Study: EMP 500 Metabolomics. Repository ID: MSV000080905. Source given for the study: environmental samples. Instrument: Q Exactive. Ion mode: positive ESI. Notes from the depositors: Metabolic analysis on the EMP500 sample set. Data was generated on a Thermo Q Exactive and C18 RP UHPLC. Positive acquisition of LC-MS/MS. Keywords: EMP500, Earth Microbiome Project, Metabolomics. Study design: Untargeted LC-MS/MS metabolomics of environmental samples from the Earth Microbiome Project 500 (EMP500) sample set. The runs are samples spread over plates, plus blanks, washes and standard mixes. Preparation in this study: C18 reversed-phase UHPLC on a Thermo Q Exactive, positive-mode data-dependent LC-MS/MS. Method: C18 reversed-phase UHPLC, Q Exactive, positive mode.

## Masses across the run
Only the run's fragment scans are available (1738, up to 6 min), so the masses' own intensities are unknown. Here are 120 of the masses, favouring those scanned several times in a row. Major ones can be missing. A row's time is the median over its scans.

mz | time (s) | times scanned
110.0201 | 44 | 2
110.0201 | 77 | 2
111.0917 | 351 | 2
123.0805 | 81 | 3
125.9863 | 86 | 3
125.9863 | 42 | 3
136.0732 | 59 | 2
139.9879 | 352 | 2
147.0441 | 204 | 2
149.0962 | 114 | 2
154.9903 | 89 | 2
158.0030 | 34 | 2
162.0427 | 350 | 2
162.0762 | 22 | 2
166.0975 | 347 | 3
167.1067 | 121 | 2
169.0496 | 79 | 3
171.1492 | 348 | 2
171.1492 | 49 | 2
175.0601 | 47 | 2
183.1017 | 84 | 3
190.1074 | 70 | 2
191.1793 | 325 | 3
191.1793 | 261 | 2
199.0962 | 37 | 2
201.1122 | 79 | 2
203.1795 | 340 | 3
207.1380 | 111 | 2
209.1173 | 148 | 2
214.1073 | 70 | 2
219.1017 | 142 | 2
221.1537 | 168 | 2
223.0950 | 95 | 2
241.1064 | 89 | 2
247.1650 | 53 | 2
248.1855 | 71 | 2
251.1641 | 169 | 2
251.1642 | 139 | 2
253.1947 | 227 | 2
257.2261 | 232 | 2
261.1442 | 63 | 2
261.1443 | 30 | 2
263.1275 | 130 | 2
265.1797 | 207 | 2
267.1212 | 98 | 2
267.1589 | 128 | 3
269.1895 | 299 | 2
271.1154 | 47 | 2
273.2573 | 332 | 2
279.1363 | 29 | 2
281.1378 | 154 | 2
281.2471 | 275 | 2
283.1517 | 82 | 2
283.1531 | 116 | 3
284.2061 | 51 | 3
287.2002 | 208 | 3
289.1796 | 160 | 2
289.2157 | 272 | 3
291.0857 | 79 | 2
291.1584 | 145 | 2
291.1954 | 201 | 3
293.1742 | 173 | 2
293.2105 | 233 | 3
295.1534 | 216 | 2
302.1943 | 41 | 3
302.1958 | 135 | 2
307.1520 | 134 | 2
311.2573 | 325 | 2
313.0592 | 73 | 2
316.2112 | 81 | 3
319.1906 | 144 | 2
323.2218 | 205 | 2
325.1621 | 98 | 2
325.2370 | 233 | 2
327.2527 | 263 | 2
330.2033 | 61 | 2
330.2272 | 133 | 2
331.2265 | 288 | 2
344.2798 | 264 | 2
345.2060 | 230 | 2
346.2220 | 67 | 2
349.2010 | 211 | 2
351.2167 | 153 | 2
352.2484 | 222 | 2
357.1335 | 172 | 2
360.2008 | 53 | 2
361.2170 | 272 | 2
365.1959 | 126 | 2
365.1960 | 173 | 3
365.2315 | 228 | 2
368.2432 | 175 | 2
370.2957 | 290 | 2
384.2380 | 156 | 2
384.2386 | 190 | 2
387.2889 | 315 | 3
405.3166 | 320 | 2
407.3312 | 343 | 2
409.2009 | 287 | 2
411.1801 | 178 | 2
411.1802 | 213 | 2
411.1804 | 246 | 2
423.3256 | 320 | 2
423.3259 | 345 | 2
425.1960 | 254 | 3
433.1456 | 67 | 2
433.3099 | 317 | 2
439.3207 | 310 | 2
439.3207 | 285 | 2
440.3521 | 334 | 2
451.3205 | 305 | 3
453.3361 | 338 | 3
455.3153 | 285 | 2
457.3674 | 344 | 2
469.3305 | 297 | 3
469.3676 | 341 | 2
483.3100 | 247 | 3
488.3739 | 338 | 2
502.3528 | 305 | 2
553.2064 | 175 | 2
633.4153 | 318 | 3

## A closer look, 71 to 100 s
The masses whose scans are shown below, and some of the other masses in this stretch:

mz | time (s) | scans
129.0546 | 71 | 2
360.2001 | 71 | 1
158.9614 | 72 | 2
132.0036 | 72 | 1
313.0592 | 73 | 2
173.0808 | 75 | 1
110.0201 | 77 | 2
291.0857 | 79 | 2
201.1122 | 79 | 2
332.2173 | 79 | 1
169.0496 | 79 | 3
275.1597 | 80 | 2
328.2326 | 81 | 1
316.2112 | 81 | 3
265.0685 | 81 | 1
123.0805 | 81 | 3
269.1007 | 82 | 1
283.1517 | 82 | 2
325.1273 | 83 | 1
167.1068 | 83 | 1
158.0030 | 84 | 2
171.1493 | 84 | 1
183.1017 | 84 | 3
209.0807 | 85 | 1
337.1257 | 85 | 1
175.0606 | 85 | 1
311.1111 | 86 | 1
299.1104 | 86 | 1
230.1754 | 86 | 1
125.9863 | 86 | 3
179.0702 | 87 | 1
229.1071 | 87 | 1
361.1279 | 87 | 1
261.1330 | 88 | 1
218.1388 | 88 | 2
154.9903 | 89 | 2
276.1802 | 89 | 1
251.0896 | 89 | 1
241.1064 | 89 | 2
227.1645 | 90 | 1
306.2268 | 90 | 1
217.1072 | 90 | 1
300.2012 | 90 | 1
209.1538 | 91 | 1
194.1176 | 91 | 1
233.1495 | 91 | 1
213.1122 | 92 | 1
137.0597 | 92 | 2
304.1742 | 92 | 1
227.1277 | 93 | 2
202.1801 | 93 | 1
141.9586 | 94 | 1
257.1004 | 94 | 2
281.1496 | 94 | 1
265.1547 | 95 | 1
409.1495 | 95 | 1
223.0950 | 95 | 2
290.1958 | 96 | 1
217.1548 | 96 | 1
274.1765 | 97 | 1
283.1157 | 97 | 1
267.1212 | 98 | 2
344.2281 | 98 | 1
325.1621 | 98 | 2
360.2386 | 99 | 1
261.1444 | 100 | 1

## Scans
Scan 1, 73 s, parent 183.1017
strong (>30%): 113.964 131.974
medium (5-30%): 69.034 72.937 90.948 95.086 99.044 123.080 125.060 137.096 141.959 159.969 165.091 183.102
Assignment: Likely formula C10H14O3 ([M+H]+, ion C10H15O3+). Much of the strong signal is not assigned to this ion.

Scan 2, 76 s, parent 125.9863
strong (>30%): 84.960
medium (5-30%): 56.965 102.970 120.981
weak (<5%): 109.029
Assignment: Reads as calcium adduct ion (CaC3H4NO2+). Confidence 0.65.

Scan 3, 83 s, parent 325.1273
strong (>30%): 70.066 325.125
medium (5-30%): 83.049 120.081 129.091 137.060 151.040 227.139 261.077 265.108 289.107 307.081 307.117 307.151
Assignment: Losses from the precursor: H2O to 307.117, 2 H2O to 289.107. By mass alone: 129.091 C7H13O2+, 120.081 C8H10N+, 70.066 C4H8N+. Commonly read as 120.081 (phenylalanine immonium), 70.066 (proline immonium), though other structures fit. Formula: undetermined. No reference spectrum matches.

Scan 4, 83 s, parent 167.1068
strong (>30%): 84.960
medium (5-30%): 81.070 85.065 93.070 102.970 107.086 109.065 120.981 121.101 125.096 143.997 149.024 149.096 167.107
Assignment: Likely formula C10H14O2 ([M+H]+, ion C10H15O2+). Much of the strong signal is not assigned to this ion.

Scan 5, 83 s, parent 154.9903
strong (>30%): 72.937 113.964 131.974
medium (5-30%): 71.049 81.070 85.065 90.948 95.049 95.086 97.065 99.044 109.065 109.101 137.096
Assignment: Reads as iron adduct ion (FeC4H7N2O+). Confidence 0.89.

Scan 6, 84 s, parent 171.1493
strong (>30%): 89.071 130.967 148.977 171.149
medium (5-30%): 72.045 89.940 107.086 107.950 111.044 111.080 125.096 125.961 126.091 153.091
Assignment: The ion is C9H19N2O+. A better scan would help confirm this. Much of the strong signal is not assigned to this ion.

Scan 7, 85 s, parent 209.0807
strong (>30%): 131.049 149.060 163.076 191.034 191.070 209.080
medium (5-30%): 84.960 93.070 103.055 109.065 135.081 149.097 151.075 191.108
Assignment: Likely formula C11H12O4 ([M+H]+, ion C11H13O4+). Confidence 0.72.
Fragment ions:
- m/z 93.070 C7H9+
- m/z 103.055 C8H7+
- m/z 109.065 C7H9O+
- m/z 131.049 C9H7O+
- m/z 135.081 C9H11O+
- m/z 149.060 C9H9O2+
- m/z 151.075 C9H11O2+
- m/z 163.076 C10H11O2+
- m/z 191.070 C11H11O3+
- m/z 209.080 C11H13O4+ precursor

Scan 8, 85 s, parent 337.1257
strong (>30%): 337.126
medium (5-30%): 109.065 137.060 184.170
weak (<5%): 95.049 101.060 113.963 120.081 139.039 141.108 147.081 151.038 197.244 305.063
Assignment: By mass alone: 139.039 C7H7O3+, 120.081 C8H10N+, 109.065 C7H9O+, 101.060 C5H9O2+. Commonly read as 120.081 (phenylalanine immonium), though other structures fit. Formula: undetermined. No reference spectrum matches.

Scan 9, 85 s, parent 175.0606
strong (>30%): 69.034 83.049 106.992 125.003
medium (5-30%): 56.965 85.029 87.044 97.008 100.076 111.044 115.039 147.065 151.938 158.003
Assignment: The ion is C7H11O5+. Confidence 0.99.
Fragment ions:
- m/z 69.034 C4H5O+
- m/z 83.049 C5H7O+
- m/z 85.029 C4H5O2+
- m/z 87.044 C4H7O2+
- m/z 111.044 C6H7O2+
- m/z 115.039 C5H7O3+
- m/z 147.065 C6H11O4+
Chance of each structure:
- O=COC1COC2C(O)COC12 as [M+H]+ 29%
- O=COC(CO)C1OCC(O)C1O as [M+H-H2O]+ 6%
- [2-(3,4-dihydroxyoxolan-2-yl)-2-hydroxyethyl] formate, O=COCC(O)C1OCC(O)C1O as [M+H-H2O]+ 3%
- not listed 62%

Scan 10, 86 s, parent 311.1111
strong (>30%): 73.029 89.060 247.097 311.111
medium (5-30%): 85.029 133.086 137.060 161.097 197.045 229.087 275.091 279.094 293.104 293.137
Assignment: Losses from the precursor: 2 H2O to 275.091. Formula candidates: C15H19O7+, score 0.71. If right, neutral C15H18O7, [M+H]+. If C15H19O7+: fragment formulas: 275.091 C15H15O5+, 247.097 C14H15O4+, 229.087 C14H13O3+, 197.045 C9H9O5+, 161.097 C11H13O+, 137.060 C8H9O2+, 89.060 C4H9O2+, 85.029 C4H5O2+, 73.029 C3H5O2+. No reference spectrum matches.

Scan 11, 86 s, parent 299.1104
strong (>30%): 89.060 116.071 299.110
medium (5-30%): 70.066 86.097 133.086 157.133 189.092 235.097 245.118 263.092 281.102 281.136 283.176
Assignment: By mass alone: 116.071 C5H10NO2+, 89.060 C4H9O2+, 86.097 C5H12N+, 70.066 C4H8N+. Commonly read as 89.060 (polyethylene glycol unit), 86.097 (leucine or isoleucine immonium), 70.066 (proline immonium), though other structures fit. Formula: undetermined. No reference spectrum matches.

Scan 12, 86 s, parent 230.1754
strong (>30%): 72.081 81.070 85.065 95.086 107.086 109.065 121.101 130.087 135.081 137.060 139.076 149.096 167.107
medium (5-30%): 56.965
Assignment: Ion formula probably C12H24NO3+. Confidence 0.89.
Fragment ions:
- m/z 72.081 C4H10N+
- m/z 81.070 C6H9+
- m/z 85.065 C5H9O+
- m/z 95.086 C7H11+
- m/z 107.086 C8H11+
- m/z 109.065 C7H9O+
- m/z 130.087 C6H12NO2+
- m/z 135.081 C9H11O+
- m/z 149.096 C10H13O+
- m/z 167.107 C10H15O2+

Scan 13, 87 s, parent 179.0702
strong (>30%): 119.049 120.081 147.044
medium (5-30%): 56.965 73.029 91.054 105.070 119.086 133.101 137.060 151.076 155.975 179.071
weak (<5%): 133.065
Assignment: Losses from the precursor: CH4O to 147.044, C2H4O2 to 119.049. By mass alone: 119.086 C9H11+, 105.070 C8H9+, 91.054 C7H7+, 73.029 C3H5O2+. Commonly read as 91.054 (benzyl or tropylium), though other structures fit. Formula: undetermined. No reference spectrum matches.

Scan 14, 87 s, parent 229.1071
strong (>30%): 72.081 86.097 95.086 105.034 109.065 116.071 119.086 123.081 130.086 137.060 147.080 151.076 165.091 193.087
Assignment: Losses from the precursor: 2 H2O to 193.087, CH2O2 + H2O to 165.091. By mass alone: 123.081 C8H11O+, 119.086 C9H11+, 95.086 C7H11+, 86.097 C5H12N+, 72.081 C4H10N+. Commonly read as 86.097 (leucine or isoleucine immonium), though other structures fit. Formula: undetermined. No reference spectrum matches.

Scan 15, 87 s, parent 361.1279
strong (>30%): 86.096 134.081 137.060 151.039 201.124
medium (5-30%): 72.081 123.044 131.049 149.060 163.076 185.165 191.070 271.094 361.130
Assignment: By mass alone: 134.081 C5H12NO3+, 123.044 C7H7O2+, 86.096 C5H12N+, 72.081 C4H10N+. Commonly read as 86.096 (leucine or isoleucine immonium), though other structures fit. Formula: undetermined. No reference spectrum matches.

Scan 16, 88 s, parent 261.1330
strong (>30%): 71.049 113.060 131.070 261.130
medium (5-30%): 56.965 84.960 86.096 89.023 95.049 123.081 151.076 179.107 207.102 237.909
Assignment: Losses from the precursor: 3 H2O to 207.102. By mass alone: 131.070 C6H11O3+, 123.081 C8H11O+, 89.023 C3H5O3+, 86.096 C5H12N+, 71.049 C4H7O+. Commonly read as 86.096 (leucine or isoleucine immonium), though other structures fit. Formula: undetermined. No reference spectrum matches.

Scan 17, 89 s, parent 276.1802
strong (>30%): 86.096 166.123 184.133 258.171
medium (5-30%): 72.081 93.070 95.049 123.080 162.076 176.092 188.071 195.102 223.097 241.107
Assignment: Ion formula probably C13H26NO5+. Confidence 0.86.
Fragment ions:
- m/z 72.081 C4H10N+
- m/z 86.096 C5H12N+
- m/z 93.070 C7H9+
- m/z 95.049 C6H7O+
- m/z 123.080 C8H11O+
- m/z 162.076 C6H12NO4+
- m/z 166.123 C10H16NO+
- m/z 176.092 C7H14NO4+
- m/z 184.133 C10H18NO2+
- m/z 195.102 C11H15O3+
- m/z 258.171 C13H24NO4+

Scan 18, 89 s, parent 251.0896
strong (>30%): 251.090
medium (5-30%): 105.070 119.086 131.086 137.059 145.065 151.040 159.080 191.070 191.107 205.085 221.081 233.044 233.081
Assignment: Ion formula probably C11H16NaO5+. Another ion of the same compound would help confirm this. Confidence 0.88.
Fragment ions:
- m/z 105.070 C8H9+
- m/z 119.086 C9H11+
- m/z 137.059 C8H9O2+
- m/z 145.065 C10H9O+
- m/z 151.040 C8H7O3+
- m/z 159.080 C11H11O+
- m/z 191.070 C11H11O3+
- m/z 251.090 C11H16NaO5+ precursor

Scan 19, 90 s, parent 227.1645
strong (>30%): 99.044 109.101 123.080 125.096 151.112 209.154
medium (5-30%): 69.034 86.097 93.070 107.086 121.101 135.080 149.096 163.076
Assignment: Losses from the precursor: H2O to 209.154. By mass alone: 151.112 C10H15O+, 125.096 C8H13O+, 109.101 C8H13+, 107.086 C8H11+, 93.070 C7H9+, 69.034 C4H5O+. Formula: undetermined. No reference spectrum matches.

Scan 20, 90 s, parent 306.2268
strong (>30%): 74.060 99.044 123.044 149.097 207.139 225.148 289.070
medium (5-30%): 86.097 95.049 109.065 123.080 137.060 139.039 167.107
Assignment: By mass alone: 99.044 C5H7O2+, 86.097 C5H12N+, 74.060 C3H8NO+. Commonly read as 86.097 (leucine or isoleucine immonium), though other structures fit. Formula: undetermined. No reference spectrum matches.

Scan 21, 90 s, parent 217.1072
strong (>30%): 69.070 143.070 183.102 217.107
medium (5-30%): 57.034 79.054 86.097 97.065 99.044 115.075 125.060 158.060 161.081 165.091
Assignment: Formula only (level 4): ion C10H17O5+; adduct uncertain.
Fragment ions:
- m/z 57.034 C3H5O+
- m/z 69.070 C5H9+
- m/z 79.054 C6H7+
- m/z 97.065 C6H9O+
- m/z 99.044 C5H7O2+
- m/z 115.075 C6H11O2+
- m/z 125.060 C7H9O2+
- m/z 143.070 C7H11O3+
- m/z 161.081 C7H13O4+
- m/z 217.107 C10H17O5+ precursor

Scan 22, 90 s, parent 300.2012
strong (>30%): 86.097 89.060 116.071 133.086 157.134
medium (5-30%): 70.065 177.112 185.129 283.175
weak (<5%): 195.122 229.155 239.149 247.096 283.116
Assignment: The ion is C12H30NO7+. Confidence 1.00. Class: Organooxygen compounds.
Fragment ions:
- m/z 89.060 C4H9O2+
- m/z 283.175 C12H27O7+

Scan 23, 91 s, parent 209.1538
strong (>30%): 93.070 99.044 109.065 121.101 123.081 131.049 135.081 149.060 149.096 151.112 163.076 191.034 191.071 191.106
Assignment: The ion is C13H21O2+. Confidence 0.96.
Fragment ions:
- m/z 93.070 C7H9+
- m/z 99.044 C5H7O2+
- m/z 109.065 C7H9O+
- m/z 123.081 C8H11O+
- m/z 135.081 C9H11O+
- m/z 149.096 C10H13O+
- m/z 151.112 C10H15O+
Chance of each structure for C13H22O3 [M+H-H2O]+:
- 9-Epiblumenol B, CC1=CC(=O)CC(C)(C)C1(O)CCC(C)O 15%
- not listed 85%

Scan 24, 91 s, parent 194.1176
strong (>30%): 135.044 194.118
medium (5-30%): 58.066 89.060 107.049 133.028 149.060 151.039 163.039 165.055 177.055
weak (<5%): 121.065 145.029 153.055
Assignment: Likely formula C11H15NO2 ([M+H]+, ion C11H16NO2+). Confidence 0.76.
Fragment ions:
- m/z 58.066 C3H8N+
- m/z 107.049 C7H7O+
- m/z 121.065 C8H9O+
- m/z 135.044 C8H7O2+
- m/z 149.060 C9H9O2+
- m/z 194.118 C11H16NO2+ precursor

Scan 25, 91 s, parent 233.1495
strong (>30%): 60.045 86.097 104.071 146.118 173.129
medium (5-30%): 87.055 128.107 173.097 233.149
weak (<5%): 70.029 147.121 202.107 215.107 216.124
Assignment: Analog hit: Ser-Ile | CCC(C)C(NC(=O)C(N)CO)C(=O)O | [M+H]+ | delta +14.0157 | +CH2. That gives C10H20N2O4 ([M+H]+). The scaffold is a hypothesis.
Fragment ions:
- m/z 60.045 C2H6NO+
- m/z 86.097 C5H12N+
- m/z 87.055 C3H7N2O+
- m/z 128.107 C7H14NO+
- m/z 146.118 C7H16NO2+
- m/z 202.107 C9H16NO4+
- m/z 216.124 C10H18NO4+
- m/z 233.149 C10H21N2O4+ precursor

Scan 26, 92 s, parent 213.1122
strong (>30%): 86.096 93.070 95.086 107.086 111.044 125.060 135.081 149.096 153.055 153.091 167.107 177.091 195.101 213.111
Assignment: Losses from the precursor: H2O to 195.101, 2 H2O to 177.091, C2H4O2 to 153.091, CH2O2 + H2O to 149.096. By mass alone: 153.055 C8H9O3+, 135.081 C9H11O+, 125.060 C7H9O2+, 107.086 C8H11+, 95.086 C7H11+, 93.070 C7H9+. Formula: undetermined. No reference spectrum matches.

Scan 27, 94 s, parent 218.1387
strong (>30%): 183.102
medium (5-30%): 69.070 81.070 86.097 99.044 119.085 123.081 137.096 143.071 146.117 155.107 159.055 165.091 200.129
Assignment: The ion is C10H20NO4+. Confidence 1.00.
Fragment ions:
- m/z 69.070 C5H9+
- m/z 81.070 C6H9+
- m/z 99.044 C5H7O2+
- m/z 119.085 C9H11+
- m/z 123.081 C8H11O+
- m/z 137.096 C9H13O+
- m/z 143.071 C7H11O3+
- m/z 155.107 C9H15O2+
- m/z 165.091 C10H13O2+
- m/z 183.102 C10H15O3+
- m/z 200.129 C10H18NO3+

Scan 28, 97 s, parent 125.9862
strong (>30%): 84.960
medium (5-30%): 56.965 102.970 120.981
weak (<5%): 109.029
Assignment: Reads as calcium adduct ion (CaC3H4NO2+). Confidence 0.65.

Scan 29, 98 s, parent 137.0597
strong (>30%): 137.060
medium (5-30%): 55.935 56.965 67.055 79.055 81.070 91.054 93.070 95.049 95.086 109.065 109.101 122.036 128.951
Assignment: The ion is C8H9O2+. Confidence 1.00.
Fragment ions:
- m/z 67.055 C5H7+
- m/z 79.055 C6H7+
- m/z 81.070 C6H9+
- m/z 91.054 C7H7+
- m/z 93.070 C7H9+
- m/z 95.049 C6H7O+
- m/z 109.065 C7H9O+
- m/z 122.036 C7H6O2+•
- m/z 137.060 C8H9O2+ precursor
Chance of each structure for C8H8O2 [M+H]+:
- 2,5-Dimethyl-1,4-benzoquinone, CC1=CC(=O)C(C)=CC1=O 15%
- Phenylacetic acid, O=C(O)Cc1ccccc1 5%
- not listed 80%

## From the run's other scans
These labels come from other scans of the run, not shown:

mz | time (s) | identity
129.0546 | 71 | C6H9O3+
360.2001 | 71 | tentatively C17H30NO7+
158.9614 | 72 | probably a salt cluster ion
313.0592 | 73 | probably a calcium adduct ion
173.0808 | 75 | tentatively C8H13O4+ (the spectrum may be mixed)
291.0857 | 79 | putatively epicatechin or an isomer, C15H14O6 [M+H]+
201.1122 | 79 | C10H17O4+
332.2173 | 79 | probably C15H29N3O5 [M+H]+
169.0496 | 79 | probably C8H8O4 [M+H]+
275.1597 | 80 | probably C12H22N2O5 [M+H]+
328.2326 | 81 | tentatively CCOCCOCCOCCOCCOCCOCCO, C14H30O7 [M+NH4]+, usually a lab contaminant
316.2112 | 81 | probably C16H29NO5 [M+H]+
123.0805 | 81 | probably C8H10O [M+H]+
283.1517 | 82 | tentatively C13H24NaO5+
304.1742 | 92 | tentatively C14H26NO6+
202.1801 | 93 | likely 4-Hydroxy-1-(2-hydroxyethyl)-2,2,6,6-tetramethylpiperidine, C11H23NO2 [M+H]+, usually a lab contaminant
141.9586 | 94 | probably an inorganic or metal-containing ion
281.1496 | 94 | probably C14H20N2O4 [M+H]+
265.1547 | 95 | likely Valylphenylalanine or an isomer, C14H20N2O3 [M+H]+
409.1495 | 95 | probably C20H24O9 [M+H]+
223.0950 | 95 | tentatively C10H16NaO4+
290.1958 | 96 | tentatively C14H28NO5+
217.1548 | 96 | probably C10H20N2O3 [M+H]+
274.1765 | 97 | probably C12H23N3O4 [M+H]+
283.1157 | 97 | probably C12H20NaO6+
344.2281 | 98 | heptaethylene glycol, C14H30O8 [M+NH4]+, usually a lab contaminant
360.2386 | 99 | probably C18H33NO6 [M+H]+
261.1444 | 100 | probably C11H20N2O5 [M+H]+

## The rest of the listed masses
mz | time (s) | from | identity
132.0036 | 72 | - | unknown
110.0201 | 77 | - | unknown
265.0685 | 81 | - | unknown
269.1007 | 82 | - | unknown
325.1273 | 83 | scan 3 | unknown
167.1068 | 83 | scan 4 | probably C10H14O2 [M+H]+ (the spectrum may be mixed)
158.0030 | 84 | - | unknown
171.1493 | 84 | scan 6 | probably C9H19N2O+ (the spectrum may be mixed)
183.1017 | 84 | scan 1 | probably C10H14O3 [M+H]+ (the spectrum may be mixed)
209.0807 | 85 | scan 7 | probably C11H12O4 [M+H]+
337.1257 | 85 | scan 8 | unknown
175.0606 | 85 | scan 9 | C7H11O5+
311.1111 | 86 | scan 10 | unknown
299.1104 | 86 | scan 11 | unknown
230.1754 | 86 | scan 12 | tentatively C12H24NO3+
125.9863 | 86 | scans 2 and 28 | probably a calcium adduct ion
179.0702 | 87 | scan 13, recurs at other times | unknown (perhaps background, or a peak's tail)
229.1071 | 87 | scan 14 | unknown
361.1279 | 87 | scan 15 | unknown
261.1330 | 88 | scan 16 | unknown
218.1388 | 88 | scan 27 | C10H20NO4+
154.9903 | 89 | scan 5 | probably an iron adduct ion
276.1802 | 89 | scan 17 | tentatively C13H26NO5+
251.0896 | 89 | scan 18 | tentatively C11H16NaO5+
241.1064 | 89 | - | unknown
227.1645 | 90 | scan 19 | unknown
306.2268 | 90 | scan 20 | unknown
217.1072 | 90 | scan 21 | C10H17O5+
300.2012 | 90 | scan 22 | C12H30NO7+
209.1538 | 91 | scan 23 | C13H21O2+
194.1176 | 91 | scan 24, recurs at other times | probably C11H15NO2 [M+H]+ (perhaps background, or a peak's tail)
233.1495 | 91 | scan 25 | probably C10H20N2O4 [M+H]+
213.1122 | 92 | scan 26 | unknown
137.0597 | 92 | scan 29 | C8H9O2+
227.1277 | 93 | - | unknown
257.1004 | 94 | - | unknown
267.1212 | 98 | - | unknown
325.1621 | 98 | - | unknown